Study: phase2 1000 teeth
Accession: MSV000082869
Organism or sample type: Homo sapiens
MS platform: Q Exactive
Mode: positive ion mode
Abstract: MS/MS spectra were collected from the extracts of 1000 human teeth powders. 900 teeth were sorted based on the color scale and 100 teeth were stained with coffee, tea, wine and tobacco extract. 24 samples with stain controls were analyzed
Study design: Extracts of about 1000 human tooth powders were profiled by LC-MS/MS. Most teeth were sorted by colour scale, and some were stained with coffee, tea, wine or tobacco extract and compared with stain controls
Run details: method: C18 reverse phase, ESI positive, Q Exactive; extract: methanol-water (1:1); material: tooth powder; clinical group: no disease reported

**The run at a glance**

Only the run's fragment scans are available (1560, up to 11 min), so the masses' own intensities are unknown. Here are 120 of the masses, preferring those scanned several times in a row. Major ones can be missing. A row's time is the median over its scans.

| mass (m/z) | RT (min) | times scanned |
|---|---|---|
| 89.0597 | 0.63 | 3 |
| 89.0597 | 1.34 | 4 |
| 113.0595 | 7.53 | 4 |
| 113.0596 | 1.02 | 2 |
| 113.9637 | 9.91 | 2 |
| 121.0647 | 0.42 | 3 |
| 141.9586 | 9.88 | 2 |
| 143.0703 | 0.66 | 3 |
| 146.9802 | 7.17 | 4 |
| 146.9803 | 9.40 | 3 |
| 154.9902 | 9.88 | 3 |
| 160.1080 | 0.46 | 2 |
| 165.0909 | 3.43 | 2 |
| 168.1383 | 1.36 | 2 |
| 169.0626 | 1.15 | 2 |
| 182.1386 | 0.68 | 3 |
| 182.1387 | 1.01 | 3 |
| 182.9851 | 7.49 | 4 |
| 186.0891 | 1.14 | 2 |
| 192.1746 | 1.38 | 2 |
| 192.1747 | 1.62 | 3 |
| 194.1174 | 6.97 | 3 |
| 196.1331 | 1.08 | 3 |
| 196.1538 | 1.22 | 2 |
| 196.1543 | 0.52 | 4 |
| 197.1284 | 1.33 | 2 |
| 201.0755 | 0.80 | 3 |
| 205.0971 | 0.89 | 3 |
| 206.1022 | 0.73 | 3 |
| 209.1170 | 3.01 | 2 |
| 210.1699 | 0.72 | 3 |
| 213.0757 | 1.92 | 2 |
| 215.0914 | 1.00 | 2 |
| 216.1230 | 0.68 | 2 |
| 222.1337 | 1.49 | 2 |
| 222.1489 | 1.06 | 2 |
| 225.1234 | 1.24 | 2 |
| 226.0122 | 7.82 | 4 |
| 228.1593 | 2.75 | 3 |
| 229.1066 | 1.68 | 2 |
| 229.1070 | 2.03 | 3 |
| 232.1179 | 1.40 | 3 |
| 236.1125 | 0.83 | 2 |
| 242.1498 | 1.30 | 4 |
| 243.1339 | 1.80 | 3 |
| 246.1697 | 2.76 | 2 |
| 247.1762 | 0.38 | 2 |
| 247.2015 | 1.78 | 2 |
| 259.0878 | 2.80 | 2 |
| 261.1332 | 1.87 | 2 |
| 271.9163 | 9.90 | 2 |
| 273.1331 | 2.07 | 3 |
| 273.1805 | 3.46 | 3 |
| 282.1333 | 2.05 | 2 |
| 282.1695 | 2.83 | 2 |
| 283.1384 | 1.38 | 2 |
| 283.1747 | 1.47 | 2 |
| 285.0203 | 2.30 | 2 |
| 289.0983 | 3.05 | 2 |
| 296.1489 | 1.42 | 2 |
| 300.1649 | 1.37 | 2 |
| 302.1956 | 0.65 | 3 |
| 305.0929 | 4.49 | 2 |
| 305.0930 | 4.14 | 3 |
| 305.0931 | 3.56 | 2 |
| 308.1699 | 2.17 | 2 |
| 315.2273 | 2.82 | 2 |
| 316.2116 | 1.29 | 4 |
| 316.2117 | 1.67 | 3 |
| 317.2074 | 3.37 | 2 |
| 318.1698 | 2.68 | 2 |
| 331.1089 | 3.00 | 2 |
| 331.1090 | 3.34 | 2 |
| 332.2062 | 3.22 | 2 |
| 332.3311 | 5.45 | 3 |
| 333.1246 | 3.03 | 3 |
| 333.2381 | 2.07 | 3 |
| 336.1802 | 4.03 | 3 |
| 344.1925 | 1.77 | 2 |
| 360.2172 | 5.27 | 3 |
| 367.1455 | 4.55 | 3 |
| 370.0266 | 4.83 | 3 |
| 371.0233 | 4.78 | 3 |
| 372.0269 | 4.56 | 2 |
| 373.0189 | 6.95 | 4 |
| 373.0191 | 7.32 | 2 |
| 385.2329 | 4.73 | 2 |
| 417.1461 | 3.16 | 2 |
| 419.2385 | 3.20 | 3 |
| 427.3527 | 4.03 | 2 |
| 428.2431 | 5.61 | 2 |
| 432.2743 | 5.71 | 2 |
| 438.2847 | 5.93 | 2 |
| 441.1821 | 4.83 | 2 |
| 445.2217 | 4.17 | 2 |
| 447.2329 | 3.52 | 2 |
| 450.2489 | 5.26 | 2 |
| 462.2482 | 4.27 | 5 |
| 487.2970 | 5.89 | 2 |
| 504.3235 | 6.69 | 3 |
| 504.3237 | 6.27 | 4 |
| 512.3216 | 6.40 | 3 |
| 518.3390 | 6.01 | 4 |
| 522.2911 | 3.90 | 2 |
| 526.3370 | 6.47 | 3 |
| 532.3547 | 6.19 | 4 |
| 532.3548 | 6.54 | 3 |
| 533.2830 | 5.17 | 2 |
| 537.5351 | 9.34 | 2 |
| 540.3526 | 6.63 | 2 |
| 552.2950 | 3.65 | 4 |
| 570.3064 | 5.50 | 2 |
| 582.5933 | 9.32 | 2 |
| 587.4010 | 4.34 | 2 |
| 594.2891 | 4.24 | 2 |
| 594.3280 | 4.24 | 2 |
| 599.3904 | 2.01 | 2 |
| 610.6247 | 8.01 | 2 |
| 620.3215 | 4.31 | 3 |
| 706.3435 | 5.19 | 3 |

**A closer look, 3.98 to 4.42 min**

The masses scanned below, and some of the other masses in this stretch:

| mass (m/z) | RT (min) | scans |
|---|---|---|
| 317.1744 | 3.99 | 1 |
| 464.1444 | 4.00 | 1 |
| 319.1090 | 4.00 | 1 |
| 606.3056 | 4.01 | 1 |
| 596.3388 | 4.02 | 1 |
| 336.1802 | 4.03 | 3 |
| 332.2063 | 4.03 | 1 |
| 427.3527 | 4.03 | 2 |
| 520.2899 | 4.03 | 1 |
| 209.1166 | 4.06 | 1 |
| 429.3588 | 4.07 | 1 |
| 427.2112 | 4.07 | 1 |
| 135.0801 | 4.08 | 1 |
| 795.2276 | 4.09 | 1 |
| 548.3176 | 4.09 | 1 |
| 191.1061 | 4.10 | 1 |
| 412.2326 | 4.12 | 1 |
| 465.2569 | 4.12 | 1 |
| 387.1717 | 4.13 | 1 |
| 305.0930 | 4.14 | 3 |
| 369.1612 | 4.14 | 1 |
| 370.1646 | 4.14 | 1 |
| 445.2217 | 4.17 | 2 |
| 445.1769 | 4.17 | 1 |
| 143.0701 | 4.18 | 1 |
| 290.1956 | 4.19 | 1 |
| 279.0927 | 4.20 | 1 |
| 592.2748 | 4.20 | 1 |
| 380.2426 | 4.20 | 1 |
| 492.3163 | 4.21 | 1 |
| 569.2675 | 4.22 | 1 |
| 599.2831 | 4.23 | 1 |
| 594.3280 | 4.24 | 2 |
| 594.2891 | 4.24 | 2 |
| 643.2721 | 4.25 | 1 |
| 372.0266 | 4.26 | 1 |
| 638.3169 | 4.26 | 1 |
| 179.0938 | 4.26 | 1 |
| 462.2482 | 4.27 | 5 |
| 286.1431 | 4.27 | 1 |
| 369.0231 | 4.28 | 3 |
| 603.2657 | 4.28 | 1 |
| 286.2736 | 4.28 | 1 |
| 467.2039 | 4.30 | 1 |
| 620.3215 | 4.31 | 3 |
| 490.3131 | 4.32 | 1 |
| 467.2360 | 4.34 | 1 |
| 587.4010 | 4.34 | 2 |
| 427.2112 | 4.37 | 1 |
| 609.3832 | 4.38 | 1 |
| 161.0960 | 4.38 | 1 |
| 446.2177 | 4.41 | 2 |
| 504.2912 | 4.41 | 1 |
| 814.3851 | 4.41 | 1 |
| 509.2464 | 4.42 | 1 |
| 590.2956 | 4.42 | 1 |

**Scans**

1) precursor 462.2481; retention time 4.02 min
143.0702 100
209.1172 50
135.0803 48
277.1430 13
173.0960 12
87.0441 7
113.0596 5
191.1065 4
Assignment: C25H36NO7+; most likely C25H32O7 as [M+NH4]+. No structure assigned. (p = 0.99). Class: Benzene and substituted derivatives.
Candidates for C25H32O7 [M+NH4]+, with the chance of each:
C=C(C)C(=O)OCC(O)COc1ccc(C(C)(C)c2ccc(OCC(O)CO)cc2)cc1 (in silico): 0.23
not listed: 0.77
Peak assignments:
277.1430: C16H21O4+
209.1172: C12H17O3+
191.1065: C12H15O2+
173.0960: C12H13O+
143.0702: C7H11O3+
135.0803: C9H11O+
113.0596: C6H9O2+
87.0441: C4H7O2+

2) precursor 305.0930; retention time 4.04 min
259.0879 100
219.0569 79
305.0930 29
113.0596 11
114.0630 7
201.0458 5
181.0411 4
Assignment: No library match. Tentative formulas, best first: C15H14FN2O4+, score 0.47; C16H18O4P+, score 0.44. Neutral losses: CH2O2 to 259.0879. By mass alone: 113.0596 C6H9O2+.

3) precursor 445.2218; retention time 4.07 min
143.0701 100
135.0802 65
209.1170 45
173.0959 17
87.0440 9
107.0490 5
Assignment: C25H33O7+; most likely C25H32O7 as [M+H]+. No structure assigned. (p = 0.98). Class: Benzene and substituted derivatives.
Candidates for C25H32O7 [M+H]+, with the chance of each:
C=C(C)C(=O)OCC(O)COc1ccc(C(C)(C)c2ccc(OCC(O)CO)cc2)cc1 (in silico): 0.19
CC=CC(=O)OCC(O)COc1ccc(C(C)(C)c2ccc(OCC(O)CO)cc2)cc1 (in silico): 0.03
not listed: 0.78
Peak assignments:
209.1170: C12H17O3+
173.0959: C12H13O+
143.0701: C7H11O3+
135.0802: C9H11O+
107.0490: C7H7O+
87.0440: C4H7O2+

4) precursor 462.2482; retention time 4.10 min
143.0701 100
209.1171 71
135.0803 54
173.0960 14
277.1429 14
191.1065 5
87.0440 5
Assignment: C25H36NO7+; most likely C25H32O7 as [M+NH4]+. No structure assigned. (p = 0.99). Class: Benzene and substituted derivatives.
Candidates for C25H32O7 [M+NH4]+, with the chance of each:
C=C(C)C(=O)OCC(O)COc1ccc(C(C)(C)c2ccc(OCC(O)CO)cc2)cc1 (in silico): 0.23
not listed: 0.77
Peak assignments:
277.1429: C16H21O4+
209.1171: C12H17O3+
191.1065: C12H15O2+
173.0960: C12H13O+
143.0701: C7H11O3+
135.0803: C9H11O+
87.0440: C4H7O2+

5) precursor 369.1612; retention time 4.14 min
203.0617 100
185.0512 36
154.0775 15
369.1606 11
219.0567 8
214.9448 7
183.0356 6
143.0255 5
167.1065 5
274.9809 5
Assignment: C22H26O3P+; most likely C22H25O3P as [M+H]+. No structure assigned. (p = 0.86).
Peak assignments:
369.1606: C22H26O3P+ precursor
154.0775: C12H10+•

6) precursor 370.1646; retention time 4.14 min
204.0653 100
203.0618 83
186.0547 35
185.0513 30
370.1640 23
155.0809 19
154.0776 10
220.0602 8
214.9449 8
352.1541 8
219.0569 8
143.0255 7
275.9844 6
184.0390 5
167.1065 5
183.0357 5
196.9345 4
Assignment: Best ion formula, uncertain: C22H26O3P+. What was isolated is the M+1 isotope of that ion.

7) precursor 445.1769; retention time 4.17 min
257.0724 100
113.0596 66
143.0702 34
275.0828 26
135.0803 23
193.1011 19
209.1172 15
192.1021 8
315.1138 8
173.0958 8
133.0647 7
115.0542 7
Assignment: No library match. Formula: undetermined. By mass alone: 143.0702 C7H11O3+, 135.0803 C9H11O+, 115.0542 C9H7+, 113.0596 C6H9O2+.

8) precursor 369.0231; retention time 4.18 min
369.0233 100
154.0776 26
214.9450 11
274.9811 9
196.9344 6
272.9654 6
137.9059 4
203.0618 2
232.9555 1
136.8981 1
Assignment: Reads as inorganic or metal-containing ion. (p = 0.80)

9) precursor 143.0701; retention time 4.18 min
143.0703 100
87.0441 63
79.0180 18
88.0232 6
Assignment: Composition C7H11O3+; not identified further. A better scan would help confirm this. (p = 0.98).
Candidates for C7H10O3 [M+H]+, with the chance of each:
Glycidyl methacrylate, C=C(C)C(=O)OCC1CO1: 0.23
C#CCOC(=O)CC(C)O (in silico): 0.12
not listed: 0.65
Peak assignments:
143.0703: C7H11O3+ precursor
87.0441: C4H7O2+ loss of C3H4O
79.0180: C5H3O+

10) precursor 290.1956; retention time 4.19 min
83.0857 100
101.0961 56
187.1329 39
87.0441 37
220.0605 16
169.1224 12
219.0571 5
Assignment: Composition C14H28NO5+; not identified further. (p = 1.00).
Peak assignments:
187.1329: C10H19O3+
169.1224: C10H17O2+
101.0961: C6H13O+
87.0441: C4H7O2+
83.0857: C6H11+

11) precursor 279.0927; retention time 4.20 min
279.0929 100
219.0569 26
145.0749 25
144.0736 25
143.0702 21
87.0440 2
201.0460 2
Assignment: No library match. Formula: undetermined.

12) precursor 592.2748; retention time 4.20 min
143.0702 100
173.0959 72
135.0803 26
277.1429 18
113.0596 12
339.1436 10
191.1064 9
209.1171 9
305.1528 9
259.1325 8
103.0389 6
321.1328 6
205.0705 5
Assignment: C30H42NO11+; most likely C30H38O11 as [M+NH4]+. No structure assigned. (p = 0.80). Class: Benzene and substituted derivatives.
Peak assignments:
339.1436: C17H23O7+
321.1328: C17H21O6+
305.1528: C21H21O2+
277.1429: C16H21O4+
259.1325: C16H19O3+
209.1171: C12H17O3+
205.0705: C8H13O6+
191.1064: C12H15O2+
173.0959: C12H13O+
143.0702: C7H11O3+
135.0803: C9H11O+
113.0596: C6H9O2+
103.0389: C4H7O3+

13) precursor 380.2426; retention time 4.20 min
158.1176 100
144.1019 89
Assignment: Best ion formula, uncertain: C21H34NO5+. (p = 0.65).
Peak assignments:
158.1176: C8H16NO2+
144.1019: C7H14NO2+

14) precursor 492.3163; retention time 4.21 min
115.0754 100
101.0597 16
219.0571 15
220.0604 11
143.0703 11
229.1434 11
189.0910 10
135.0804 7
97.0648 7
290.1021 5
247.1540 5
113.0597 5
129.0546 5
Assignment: Best ion formula, uncertain: C24H46NO9+. (p = 0.57).
Peak assignments:
247.1540: C12H23O5+
229.1434: C12H21O4+
220.0604: C11H10NO4+
189.0910: C12H13O2+
143.0703: C7H11O3+
135.0804: C9H11O+
129.0546: C6H9O3+
115.0754: C6H11O2+
113.0597: C6H9O2+
101.0597: C5H9O2+
97.0648: C6H9O+

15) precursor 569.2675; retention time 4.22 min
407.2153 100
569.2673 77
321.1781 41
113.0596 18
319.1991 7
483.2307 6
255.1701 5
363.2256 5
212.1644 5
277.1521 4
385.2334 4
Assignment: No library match. Formula: undetermined. Neutral losses: C6H10O5 to 407.2153. By mass alone: 113.0596 C6H9O2+.

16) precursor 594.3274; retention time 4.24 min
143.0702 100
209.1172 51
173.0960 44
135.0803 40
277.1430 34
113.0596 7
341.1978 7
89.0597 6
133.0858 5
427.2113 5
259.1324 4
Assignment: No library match. Tentative formulas, best first: C31H48NO10+, score 0.81. Assuming C31H48NO10+: assigned ions: 277.1430 C16H21O4+, 259.1324 C16H19O3+, 209.1172 C12H17O3+, 173.0960 C12H13O+, 143.0702 C7H11O3+, 135.0803 C9H11O+, 133.0858 C6H13O3+, 113.0596 C6H9O2+, 89.0597 C4H9O2+.

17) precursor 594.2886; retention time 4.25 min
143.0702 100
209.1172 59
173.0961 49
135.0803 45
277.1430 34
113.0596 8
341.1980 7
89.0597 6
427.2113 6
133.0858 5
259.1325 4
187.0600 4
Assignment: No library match. Tentative formulas, best first: C30H44NO11+, score 0.11. By mass alone: 143.0702 C7H11O3+, 135.0803 C9H11O+, 113.0596 C6H9O2+, 89.0597 C4H9O2+.

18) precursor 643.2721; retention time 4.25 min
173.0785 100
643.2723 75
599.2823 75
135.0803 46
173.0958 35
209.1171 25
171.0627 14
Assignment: Best ion formula, uncertain: C32H44NaO12+. (p = 0.68).
Peak assignments:
643.2723: C32H44NaO12+ precursor
599.2823: C31H44NaO10+ loss of CO2
209.1171: C12H17O3+
173.0958: C12H13O+
173.0785: C6H14NaO4+
171.0627: C6H12NaO4+
135.0803: C9H11O+

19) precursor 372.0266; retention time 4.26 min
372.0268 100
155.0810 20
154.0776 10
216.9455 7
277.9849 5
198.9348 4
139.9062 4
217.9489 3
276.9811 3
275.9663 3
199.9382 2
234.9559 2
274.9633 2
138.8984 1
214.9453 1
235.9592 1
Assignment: Reads as inorganic or metal-containing ion. (p = 0.80)

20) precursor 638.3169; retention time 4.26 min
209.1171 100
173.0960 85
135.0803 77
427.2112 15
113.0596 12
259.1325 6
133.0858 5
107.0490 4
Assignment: Best ion formula, uncertain: C32H48NO12+. (p = 0.51).
Peak assignments:
427.2112: C25H31O6+
259.1325: C16H19O3+
209.1171: C12H17O3+
173.0960: C12H13O+
135.0803: C9H11O+
133.0858: C6H13O3+
113.0596: C6H9O2+
107.0490: C7H7O+

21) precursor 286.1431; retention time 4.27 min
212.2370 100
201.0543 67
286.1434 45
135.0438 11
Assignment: Composition C17H20NO3+; not identified further.

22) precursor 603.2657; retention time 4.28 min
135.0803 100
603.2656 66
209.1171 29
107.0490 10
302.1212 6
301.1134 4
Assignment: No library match. Tentative formulas, best first: C28H43O14+, score 0.47. By mass alone: 135.0803 C9H11O+, 107.0490 C7H7O+.

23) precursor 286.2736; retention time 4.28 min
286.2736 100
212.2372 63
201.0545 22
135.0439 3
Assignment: C17H36NO2+; most likely C17H35NO2 as [M+H]+. No structure assigned. (p = 0.81).
Peak assignments:
286.2736: C17H36NO2+ precursor
212.2372: C14H30N+ loss of C3H6O2

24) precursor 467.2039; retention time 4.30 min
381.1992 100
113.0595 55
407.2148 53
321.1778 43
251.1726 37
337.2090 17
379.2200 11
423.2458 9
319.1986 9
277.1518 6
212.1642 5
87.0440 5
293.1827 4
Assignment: This mass peaks at the same time as that of scan 1, and together they fit one molecule, C25H32O7, as [M+NH4]+ there and [M+Na]+ here. So this ion is probably C25H32NaO7+.

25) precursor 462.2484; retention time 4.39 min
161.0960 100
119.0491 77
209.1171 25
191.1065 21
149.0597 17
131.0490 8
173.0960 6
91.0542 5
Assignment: Composition C25H36NO7+; not identified further. (p = 0.96).
Peak assignments:
209.1171: C12H17O3+
191.1065: C12H15O2+
173.0960: C12H13O+
161.0960: C11H13O+
149.0597: C9H9O2+
131.0490: C9H7O+
119.0491: C8H7O+
91.0542: C7H7+

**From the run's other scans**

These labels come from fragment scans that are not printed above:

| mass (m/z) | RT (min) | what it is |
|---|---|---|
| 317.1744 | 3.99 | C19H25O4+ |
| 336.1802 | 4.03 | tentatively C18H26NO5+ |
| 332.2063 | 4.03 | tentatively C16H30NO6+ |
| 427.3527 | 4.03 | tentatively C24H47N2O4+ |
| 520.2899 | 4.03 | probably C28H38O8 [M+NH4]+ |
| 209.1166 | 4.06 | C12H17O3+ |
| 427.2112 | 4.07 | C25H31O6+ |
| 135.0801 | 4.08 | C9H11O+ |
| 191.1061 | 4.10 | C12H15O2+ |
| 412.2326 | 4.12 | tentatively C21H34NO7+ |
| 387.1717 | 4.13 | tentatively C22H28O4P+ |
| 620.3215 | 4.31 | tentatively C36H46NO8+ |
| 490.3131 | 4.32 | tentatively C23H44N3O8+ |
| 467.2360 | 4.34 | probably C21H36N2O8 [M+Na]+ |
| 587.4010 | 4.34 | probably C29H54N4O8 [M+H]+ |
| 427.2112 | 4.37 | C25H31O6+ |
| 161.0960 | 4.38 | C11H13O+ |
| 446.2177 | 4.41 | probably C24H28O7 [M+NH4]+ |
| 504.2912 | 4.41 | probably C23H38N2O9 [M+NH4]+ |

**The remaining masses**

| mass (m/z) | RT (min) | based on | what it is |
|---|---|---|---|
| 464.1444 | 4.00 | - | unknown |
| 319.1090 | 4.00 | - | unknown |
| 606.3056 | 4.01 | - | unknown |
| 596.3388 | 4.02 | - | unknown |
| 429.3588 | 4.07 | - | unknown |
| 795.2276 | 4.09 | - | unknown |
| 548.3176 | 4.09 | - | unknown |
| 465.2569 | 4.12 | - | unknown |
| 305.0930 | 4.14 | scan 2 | unknown |
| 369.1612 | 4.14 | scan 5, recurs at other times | probably C22H25O3P [M+H]+ (perhaps background, or a peak's tail) |
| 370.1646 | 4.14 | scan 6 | perhaps an isotope peak of C22H26O3P+ |
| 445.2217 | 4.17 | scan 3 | probably C25H32O7 [M+H]+ |
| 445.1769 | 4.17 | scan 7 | unknown |
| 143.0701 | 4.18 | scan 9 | probably C7H11O3+ |
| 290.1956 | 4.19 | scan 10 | C14H28NO5+ |
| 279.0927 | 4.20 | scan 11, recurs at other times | unknown (perhaps background, or a peak's tail) |
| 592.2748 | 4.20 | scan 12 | probably C30H38O11 [M+NH4]+ |
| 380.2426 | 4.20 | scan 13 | tentatively C21H34NO5+ |
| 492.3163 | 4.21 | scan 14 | tentatively C24H46NO9+ |
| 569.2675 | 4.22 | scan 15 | unknown |
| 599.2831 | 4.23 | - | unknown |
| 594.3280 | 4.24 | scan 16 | unknown |
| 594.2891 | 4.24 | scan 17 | unknown |
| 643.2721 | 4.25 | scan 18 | tentatively C32H44NaO12+ |
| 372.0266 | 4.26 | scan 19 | probably an inorganic or metal-containing ion |
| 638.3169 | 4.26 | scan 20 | tentatively C32H48NO12+ |
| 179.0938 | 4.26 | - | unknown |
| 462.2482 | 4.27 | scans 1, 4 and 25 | probably C25H32O7 [M+NH4]+ |
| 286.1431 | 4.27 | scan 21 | probably C17H20NO3+ |
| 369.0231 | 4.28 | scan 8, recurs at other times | probably an inorganic or metal-containing ion (perhaps background, or a peak's tail) |
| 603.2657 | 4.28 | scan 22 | unknown |
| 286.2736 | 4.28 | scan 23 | probably C17H35NO2 [M+H]+ |
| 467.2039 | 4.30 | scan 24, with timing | probably [M+Na]+ of the molecule that gives 462.2482 (C25H32O7) |
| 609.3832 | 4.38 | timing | probably [M+Na]+ of the molecule that gives 587.4010 (C29H54N4O8) |
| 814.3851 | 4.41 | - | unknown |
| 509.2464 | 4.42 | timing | probably [M+Na]+ of the molecule that gives 504.2912 (C23H38N2O9) |
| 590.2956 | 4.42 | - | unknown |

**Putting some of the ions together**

- At 4.27 min, 2 masses probably come from one molecule, C25H32O7: 462.2482 [M+NH4]+ and 467.2039 [M+Na]+.
- At 4.34 min, 2 masses probably come from one molecule, C29H54N4O8: 587.4010 [M+H]+ and 609.3832 [M+Na]+.
- At 4.41 min, 2 masses probably come from one molecule, C23H38N2O9: 504.2912 [M+NH4]+ and 509.2464 [M+Na]+.